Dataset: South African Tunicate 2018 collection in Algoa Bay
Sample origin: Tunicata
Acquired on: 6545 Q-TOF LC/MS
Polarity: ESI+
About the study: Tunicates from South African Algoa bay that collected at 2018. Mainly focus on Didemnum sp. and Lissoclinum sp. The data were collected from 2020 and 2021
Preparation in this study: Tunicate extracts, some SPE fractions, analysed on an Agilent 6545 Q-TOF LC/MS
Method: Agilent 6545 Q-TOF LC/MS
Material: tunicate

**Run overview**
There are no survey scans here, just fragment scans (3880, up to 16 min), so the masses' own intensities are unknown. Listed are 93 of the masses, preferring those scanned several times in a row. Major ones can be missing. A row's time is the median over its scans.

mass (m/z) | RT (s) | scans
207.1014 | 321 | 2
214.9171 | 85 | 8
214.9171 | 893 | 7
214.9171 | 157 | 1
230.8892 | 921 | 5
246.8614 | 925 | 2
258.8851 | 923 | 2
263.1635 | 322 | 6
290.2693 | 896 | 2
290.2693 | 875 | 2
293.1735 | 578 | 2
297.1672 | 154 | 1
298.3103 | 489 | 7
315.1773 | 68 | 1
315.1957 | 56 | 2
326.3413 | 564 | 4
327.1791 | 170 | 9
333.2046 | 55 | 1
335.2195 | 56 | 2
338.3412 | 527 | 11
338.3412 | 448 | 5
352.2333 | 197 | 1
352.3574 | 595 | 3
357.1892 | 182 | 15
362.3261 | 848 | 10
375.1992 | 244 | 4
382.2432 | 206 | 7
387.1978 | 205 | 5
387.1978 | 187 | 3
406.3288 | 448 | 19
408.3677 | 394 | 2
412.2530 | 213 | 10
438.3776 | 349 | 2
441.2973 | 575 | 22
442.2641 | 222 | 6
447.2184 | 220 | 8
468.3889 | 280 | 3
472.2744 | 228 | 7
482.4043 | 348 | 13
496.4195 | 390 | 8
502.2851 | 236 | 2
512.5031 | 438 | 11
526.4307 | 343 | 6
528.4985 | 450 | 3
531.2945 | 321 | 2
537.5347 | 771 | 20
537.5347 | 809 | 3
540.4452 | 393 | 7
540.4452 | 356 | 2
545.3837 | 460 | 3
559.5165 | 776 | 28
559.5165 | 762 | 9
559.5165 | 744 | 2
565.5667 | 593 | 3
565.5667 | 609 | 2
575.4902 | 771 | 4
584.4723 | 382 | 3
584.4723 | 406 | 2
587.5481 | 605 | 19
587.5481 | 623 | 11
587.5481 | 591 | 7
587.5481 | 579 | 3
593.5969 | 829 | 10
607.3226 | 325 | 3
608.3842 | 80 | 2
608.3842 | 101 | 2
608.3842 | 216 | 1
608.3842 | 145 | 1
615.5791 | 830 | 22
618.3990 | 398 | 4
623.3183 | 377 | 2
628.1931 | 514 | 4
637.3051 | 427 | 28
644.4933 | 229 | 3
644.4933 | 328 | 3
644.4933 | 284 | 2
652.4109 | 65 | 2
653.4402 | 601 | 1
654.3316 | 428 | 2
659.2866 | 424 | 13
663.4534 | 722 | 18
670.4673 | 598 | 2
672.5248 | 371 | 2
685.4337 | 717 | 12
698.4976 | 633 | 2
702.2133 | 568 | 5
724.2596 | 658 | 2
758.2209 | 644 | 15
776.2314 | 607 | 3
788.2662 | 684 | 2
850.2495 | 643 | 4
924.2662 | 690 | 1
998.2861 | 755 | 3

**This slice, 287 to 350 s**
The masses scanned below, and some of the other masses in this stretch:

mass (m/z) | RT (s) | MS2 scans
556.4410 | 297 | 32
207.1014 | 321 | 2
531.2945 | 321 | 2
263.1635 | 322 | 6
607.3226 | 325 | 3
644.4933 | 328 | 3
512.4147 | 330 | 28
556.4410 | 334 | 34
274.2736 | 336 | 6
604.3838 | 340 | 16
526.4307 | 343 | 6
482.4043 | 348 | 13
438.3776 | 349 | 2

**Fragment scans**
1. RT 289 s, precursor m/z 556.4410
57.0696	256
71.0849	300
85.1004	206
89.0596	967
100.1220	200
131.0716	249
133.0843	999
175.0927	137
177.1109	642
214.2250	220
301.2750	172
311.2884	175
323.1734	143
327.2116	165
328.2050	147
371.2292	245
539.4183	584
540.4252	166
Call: Composition C28H62NO9+; not identified further. This scan alone may not settle the call.

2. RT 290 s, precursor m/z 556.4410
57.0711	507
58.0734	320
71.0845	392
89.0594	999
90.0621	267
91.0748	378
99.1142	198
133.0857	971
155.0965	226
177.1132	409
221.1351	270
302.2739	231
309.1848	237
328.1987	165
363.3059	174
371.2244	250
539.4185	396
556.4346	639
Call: Low-mass fragments fit 91.0748 C4H11O2+, 89.0594 C4H9O2+. Commonly read as 89.0594 (polyethylene glycol unit), though other structures fit.

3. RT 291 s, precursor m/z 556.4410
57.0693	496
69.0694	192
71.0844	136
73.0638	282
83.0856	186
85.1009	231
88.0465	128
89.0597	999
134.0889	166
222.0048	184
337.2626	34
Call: Tentatively Octaethylene glycol monododecyl ether, CCCCCCCCCCCCOCCOCCOCCOCCOCCOCCOCCOCCO or a related isomer (C28H58O9, [M+NH4]+). Confidence 0.70. Class: Organooxygen compounds.
Peak assignments:
  89.0597 = C4H9O2+
  85.1009 = C6H13+
  83.0856 = C6H11+
  73.0638 = C4H9O+
  69.0694 = C5H9+
  57.0693 = C4H9+

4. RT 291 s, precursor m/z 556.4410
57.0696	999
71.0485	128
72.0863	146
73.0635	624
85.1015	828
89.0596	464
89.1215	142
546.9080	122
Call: Tentatively Octaethylene glycol monododecyl ether, CCCCCCCCCCCCOCCOCCOCCOCCOCCOCCOCCOCCO or a related isomer (C28H58O9, [M+NH4]+). Confidence 0.68.
Peak assignments:
  89.0596 = C4H9O2+
  85.1015 = C6H13+
  71.0485 = C4H7O+
  57.0696 = C4H9+

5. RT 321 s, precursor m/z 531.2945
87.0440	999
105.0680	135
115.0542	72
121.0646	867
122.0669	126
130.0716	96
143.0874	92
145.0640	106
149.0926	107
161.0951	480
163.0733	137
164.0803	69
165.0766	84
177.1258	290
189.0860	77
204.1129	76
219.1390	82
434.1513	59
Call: Best ion formula, uncertain: C30H43O8+. Confidence 0.83.
Chance of each structure for C30H42O8 [M+H]+:
  0.38 Cc1cc(CCC(=O)OCCOCCOCCOC(=O)CCc2cc(C)c(O)c(C(C)(C)C)c2)ccc1O
  0.62 not listed
Peak assignments:
  219.1390 = C14H19O2+
  165.0766 = C6H13O5+
  161.0951 = C11H13O+
  145.0640 = C10H9O+
  121.0646 = C8H9O+
  115.0542 = C9H7+
  87.0440 = C4H7O2+

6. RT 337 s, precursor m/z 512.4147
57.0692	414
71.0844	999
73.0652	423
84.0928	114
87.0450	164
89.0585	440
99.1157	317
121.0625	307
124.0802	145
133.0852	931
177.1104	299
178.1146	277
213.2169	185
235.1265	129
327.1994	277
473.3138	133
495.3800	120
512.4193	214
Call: Ion C26H58NO8+, likely [M+NH4]+ of C26H54O8; structure open.

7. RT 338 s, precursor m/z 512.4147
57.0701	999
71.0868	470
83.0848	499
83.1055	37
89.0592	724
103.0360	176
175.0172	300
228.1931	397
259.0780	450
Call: Ion C26H58NO8+, likely [M+NH4]+ of C26H54O8; structure open. This scan alone may not settle the call. Confidence 0.75.
Chance of each structure for C26H54O8 [M+NH4]+:
  0.31 Dodecylheptaglycol, CCCCCCCCCCCCOCCOCCOCCOCCOCCOCCOCCO
  0.09 CCCCCCOCCOCCOCCOCCOCCOCCOCCOCCCCCC
  0.60 not listed
Peak assignments:
  89.0592 = C4H9O2+
  83.0848 = C6H11+
  57.0701 = C4H9+

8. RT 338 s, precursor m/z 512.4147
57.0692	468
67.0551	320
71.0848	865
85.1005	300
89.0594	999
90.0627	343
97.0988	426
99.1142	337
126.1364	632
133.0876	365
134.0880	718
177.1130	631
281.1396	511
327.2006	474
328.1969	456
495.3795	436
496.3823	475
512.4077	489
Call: Best ion formula, uncertain: C26H58NO8+. Confidence 0.81.
Peak assignments:
  496.3823 = C25H54NO8+ (loss of CH4)
  328.1969 = C13H30NO8+
  327.2006 = C14H31O8+
  177.1130 = C8H17O4+
  89.0594 = C4H9O2+
  85.1005 = C6H13+
  71.0848 = C5H11+
  67.0551 = C5H7+
  57.0692 = C4H9+

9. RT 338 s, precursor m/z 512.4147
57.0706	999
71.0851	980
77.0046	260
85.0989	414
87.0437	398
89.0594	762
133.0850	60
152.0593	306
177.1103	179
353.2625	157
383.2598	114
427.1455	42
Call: Tentatively Dodecylheptaglycol, CCCCCCCCCCCCOCCOCCOCCOCCOCCOCCOCCO or a related isomer (C26H54O8, [M+NH4]+). Confidence 0.51. Class: Organooxygen compounds.
Peak assignments:
  133.0850 = C6H13O3+
  89.0594 = C4H9O2+
  87.0437 = C4H7O2+
  71.0851 = C5H11+
  57.0706 = C4H9+

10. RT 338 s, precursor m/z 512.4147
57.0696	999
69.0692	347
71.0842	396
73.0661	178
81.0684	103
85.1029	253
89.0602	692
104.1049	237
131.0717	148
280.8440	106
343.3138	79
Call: Ion C26H58NO8+, likely [M+NH4]+ of C26H54O8; structure open. This scan alone may not settle the call. Confidence 0.77.
Chance of each structure for C26H54O8 [M+NH4]+:
  0.35 Dodecylheptaglycol, CCCCCCCCCCCCOCCOCCOCCOCCOCCOCCOCCO
  0.65 not listed
Peak assignments:
  89.0602 = C4H9O2+
  69.0692 = C5H9+
  57.0696 = C4H9+

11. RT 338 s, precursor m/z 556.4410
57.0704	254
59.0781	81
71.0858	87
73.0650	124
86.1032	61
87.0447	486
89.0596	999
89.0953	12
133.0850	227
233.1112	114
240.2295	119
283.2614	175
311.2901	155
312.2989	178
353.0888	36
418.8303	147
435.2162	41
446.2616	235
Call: [M+NH4]+ of C28H58O9; probably Octaethylene glycol monododecyl ether, CCCCCCCCCCCCOCCOCCOCCOCCOCCOCCOCCOCCO or a near isomer. Confidence 0.74.
Peak assignments:
  283.2614 = C18H35O2+
  133.0850 = C6H13O3+
  89.0596 = C4H9O2+
  87.0447 = C4H7O2+
  73.0650 = C4H9O+
  71.0858 = C5H11+
  57.0704 = C4H9+

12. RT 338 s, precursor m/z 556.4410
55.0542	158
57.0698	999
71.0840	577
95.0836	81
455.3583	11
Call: Tentatively Octaethylene glycol monododecyl ether, CCCCCCCCCCCCOCCOCCOCCOCCOCCOCCOCCOCCO or a related isomer (C28H58O9, [M+NH4]+). This scan alone may not settle the call. Confidence 0.60.
Peak assignments:
  57.0698 = C4H9+
  55.0542 = C4H7+

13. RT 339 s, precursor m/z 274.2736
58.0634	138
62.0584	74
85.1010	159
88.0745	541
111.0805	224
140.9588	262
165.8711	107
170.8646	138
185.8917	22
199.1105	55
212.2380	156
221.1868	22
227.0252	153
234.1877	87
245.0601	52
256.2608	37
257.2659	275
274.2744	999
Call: Best ion formula, uncertain: C16H36NO2+.

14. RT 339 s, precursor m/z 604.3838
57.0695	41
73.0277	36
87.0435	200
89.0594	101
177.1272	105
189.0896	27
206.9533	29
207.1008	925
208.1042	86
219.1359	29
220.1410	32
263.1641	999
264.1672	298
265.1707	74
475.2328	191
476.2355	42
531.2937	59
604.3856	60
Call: Likely Cc1cc(CCC(=O)OCCOCCOCCOC(=O)CCc2cc(C)c(O)c(C(C)(C)C)c2)cc(C(C)(C)C)c1O (C34H50O8, [M+NH4]+). Confidence 0.73.
Chance of each structure for C34H50O8 [M+NH4]+:
  0.73 Cc1cc(CCC(=O)OCCOCCOCCOC(=O)CCc2cc(C)c(O)c(C(C)(C)C)c2)cc(C(C)(C)C)c1O
  0.05 Cc1cc(O)c(C(C)(C)C)cc1CCC(=O)OCCOCCOCCOC(=O)CCc1cc(C(C)(C)C)c(O)cc1C
  0.22 not listed
Peak assignments:
  604.3856 = C34H54NO8+ precursor
  531.2937 = C30H43O8+ (loss of C4H11N)
  475.2328 = C26H35O8+
  263.1641 = C16H23O3+ (piece *CCOC(=O)CCc1cc(C)c(O)c(C(C)(C)C)c1)
  207.1008 = C12H15O3+
  177.1272 = C12H17O+ (piece *Cc1cc(C)c(O)c(C(C)(C)C)c1)
  87.0435 = C4H7O2+
  57.0695 = C4H9+ (piece *C(C)(C)C)

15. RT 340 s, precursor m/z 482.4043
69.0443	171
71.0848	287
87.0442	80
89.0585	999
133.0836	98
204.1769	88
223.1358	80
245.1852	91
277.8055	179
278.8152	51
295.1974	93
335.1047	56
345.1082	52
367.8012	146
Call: Composition C25H56NO7+; not identified further. This scan alone may not settle the call.

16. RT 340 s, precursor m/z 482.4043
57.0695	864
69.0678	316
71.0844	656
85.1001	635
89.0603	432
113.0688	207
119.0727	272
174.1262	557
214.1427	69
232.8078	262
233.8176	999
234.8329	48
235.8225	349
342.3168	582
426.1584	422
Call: Composition C25H56NO7+; not identified further. This scan alone may not settle the call.

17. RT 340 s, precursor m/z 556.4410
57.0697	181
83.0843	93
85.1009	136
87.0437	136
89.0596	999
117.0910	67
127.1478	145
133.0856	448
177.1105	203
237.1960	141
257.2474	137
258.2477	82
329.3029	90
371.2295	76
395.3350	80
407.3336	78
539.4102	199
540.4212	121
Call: Tentatively Octaethylene glycol monododecyl ether, CCCCCCCCCCCCOCCOCCOCCOCCOCCOCCOCCOCCO or a related isomer (C28H58O9, [M+NH4]+). Confidence 0.62.
Peak assignments:
  257.2474 = C16H33O2+
  133.0856 = C6H13O3+
  127.1478 = C9H19+
  117.0910 = C6H13O2+
  89.0596 = C4H9O2+
  87.0437 = C4H7O2+
  85.1009 = C6H13+
  57.0697 = C4H9+

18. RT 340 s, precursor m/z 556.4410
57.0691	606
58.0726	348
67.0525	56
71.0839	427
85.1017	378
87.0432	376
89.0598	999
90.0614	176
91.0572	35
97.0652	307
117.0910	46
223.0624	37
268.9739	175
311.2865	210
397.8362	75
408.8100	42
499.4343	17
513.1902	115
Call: Tentatively Octaethylene glycol monododecyl ether, CCCCCCCCCCCCOCCOCCOCCOCCOCCOCCOCCOCCO or a related isomer (C28H58O9, [M+NH4]+). Confidence 0.69. Class: Organooxygen compounds.
Peak assignments:
  117.0910 = C6H13O2+
  97.0652 = C6H9O+
  89.0598 = C4H9O2+
  87.0432 = C4H7O2+
  85.1017 = C6H13+
  57.0691 = C4H9+

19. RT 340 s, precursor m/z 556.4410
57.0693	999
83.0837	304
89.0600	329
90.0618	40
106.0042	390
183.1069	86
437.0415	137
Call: Best ion formula, uncertain: C28H62NO9+. Confidence 0.70.
Chance of each structure for C28H58O9 [M+NH4]+:
  0.38 Octaethylene glycol monododecyl ether, CCCCCCCCCCCCOCCOCCOCCOCCOCCOCCOCCOCCO
  0.62 not listed
Peak assignments:
  89.0600 = C4H9O2+
  57.0693 = C4H9+

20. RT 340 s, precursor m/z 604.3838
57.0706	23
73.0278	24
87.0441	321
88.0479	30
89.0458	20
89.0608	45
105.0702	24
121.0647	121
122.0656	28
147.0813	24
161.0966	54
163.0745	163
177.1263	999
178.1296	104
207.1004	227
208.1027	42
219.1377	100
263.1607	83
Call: Tentatively Cc1cc(CCC(=O)OCCOCCOCCOC(=O)CCc2cc(C)c(O)c(C(C)(C)C)c2)cc(C(C)(C)C)c1O (C34H50O8, [M+NH4]+). This scan alone may not settle the call. Confidence 0.56.
Chance of each structure for C34H50O8 [M+NH4]+:
  0.56 Cc1cc(CCC(=O)OCCOCCOCCOC(=O)CCc2cc(C)c(O)c(C(C)(C)C)c2)cc(C(C)(C)C)c1O
  0.04 Cc1cc(O)c(C(C)(C)C)cc1CCC(=O)OCCOCCOCCOC(=O)CCc1cc(C(C)(C)C)c(O)cc1C
  0.40 not listed
Peak assignments:
  219.1377 = C14H19O2+
  207.1004 = C12H15O3+
  177.1263 = C12H17O+
  163.0745 = C10H11O2+
  161.0966 = C11H13O+
  121.0647 = C8H9O+
  87.0441 = C4H7O2+

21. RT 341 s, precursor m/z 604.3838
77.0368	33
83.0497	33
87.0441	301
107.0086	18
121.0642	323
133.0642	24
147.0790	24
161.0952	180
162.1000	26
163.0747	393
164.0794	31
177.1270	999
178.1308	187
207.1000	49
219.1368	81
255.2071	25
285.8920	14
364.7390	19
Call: Likely Cc1cc(CCC(=O)OCCOCCOCCOC(=O)CCc2cc(C)c(O)c(C(C)(C)C)c2)cc(C(C)(C)C)c1O (C34H50O8, [M+NH4]+). Confidence 0.72.
Chance of each structure for C34H50O8 [M+NH4]+:
  0.72 Cc1cc(CCC(=O)OCCOCCOCCOC(=O)CCc2cc(C)c(O)c(C(C)(C)C)c2)cc(C(C)(C)C)c1O
  0.03 Cc1cc(CCC(=O)OCCOCCOCCOC(=O)CCc2cc(C)c(O)c(C(C)(C)C)c2)cc(CC(C)C)c1O
  0.25 not listed
Peak assignments:
  219.1368 = C14H19O2+ (piece *C(=O)CCc1cc(C)c(O)c(C(C)(C)C)c1)
  177.1270 = C12H17O+ (piece *Cc1cc(C)c(O)c(C(C)(C)C)c1)
  163.0747 = C10H11O2+
  161.0952 = C11H13O+
  121.0642 = C8H9O+
  87.0441 = C4H7O2+

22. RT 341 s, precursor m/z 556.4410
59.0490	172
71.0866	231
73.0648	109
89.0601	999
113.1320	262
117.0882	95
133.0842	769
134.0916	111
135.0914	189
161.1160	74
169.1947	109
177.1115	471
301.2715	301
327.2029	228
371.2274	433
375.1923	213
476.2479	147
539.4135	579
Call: Tentatively Octaethylene glycol monododecyl ether, CCCCCCCCCCCCOCCOCCOCCOCCOCCOCCOCCOCCO or a related isomer (C28H58O9, [M+NH4]+). Confidence 0.61. Class: Organooxygen compounds.
Peak assignments:
  539.4135 = C28H59O9+ (loss of NH3)
  371.2274 = C16H35O9+
  327.2029 = C14H31O8+
  177.1115 = C8H17O4+
  169.1947 = C12H25+
  113.1320 = C8H17+
  89.0601 = C4H9O2+
  73.0648 = C4H9O+
  59.0490 = C3H7O+

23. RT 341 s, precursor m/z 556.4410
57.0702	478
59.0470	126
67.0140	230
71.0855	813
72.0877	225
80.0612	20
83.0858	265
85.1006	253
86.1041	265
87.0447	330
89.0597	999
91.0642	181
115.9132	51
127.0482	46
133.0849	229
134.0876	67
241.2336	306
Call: Tentatively Octaethylene glycol monododecyl ether, CCCCCCCCCCCCOCCOCCOCCOCCOCCOCCOCCOCCO or a related isomer (C28H58O9, [M+NH4]+). Confidence 0.70.
Peak assignments:
  133.0849 = C6H13O3+
  89.0597 = C4H9O2+
  87.0447 = C4H7O2+
  85.1006 = C6H13+
  83.0858 = C6H11+
  71.0855 = C5H11+
  57.0702 = C4H9+

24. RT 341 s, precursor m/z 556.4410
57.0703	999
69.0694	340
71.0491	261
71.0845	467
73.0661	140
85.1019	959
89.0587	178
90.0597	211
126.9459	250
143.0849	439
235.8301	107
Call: Tentatively Octaethylene glycol monododecyl ether, CCCCCCCCCCCCOCCOCCOCCOCCOCCOCCOCCOCCO or a related isomer (C28H58O9, [M+NH4]+). Confidence 0.67. Class: Organooxygen compounds.
Peak assignments:
  143.0849 = C11H11+
  89.0587 = C4H9O2+
  85.1019 = C6H13+
  71.0845 = C5H11+
  71.0491 = C4H7O+
  69.0694 = C5H9+
  57.0703 = C4H9+

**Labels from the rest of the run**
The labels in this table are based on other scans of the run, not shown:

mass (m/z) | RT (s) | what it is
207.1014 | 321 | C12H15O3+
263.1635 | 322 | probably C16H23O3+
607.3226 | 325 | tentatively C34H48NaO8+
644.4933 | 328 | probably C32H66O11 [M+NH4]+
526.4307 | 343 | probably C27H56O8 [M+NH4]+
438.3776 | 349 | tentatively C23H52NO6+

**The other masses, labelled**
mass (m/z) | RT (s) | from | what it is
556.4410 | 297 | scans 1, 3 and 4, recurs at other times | tentatively Octaethylene glycol monododecyl ether or an isomer, C28H58O9 [M+NH4]+, usually a lab contaminant (perhaps background, or a peak's tail)
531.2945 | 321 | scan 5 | tentatively C30H43O8+
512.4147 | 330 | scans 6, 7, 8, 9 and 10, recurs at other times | tentatively Dodecylheptaglycol or an isomer, C26H54O8 [M+NH4]+, usually a lab contaminant (perhaps background, or a peak's tail)
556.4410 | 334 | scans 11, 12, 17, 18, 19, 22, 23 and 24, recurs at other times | likely Octaethylene glycol monododecyl ether or an isomer, C28H58O9 [M+NH4]+, usually a lab contaminant (perhaps background, or a peak's tail)
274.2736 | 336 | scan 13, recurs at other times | tentatively C16H36NO2+ (perhaps background, or a peak's tail)
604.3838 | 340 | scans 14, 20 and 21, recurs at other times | likely Cc1cc(CCC(=O)OCCOCCOCCOC(=O)CCc2cc(C)c(O)c(C(C)(C)C)c2)cc(C(C)(C)C)c1O, C34H50O8 [M+NH4]+, usually a lab contaminant (perhaps background, or a peak's tail)
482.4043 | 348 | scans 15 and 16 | probably C25H56NO7+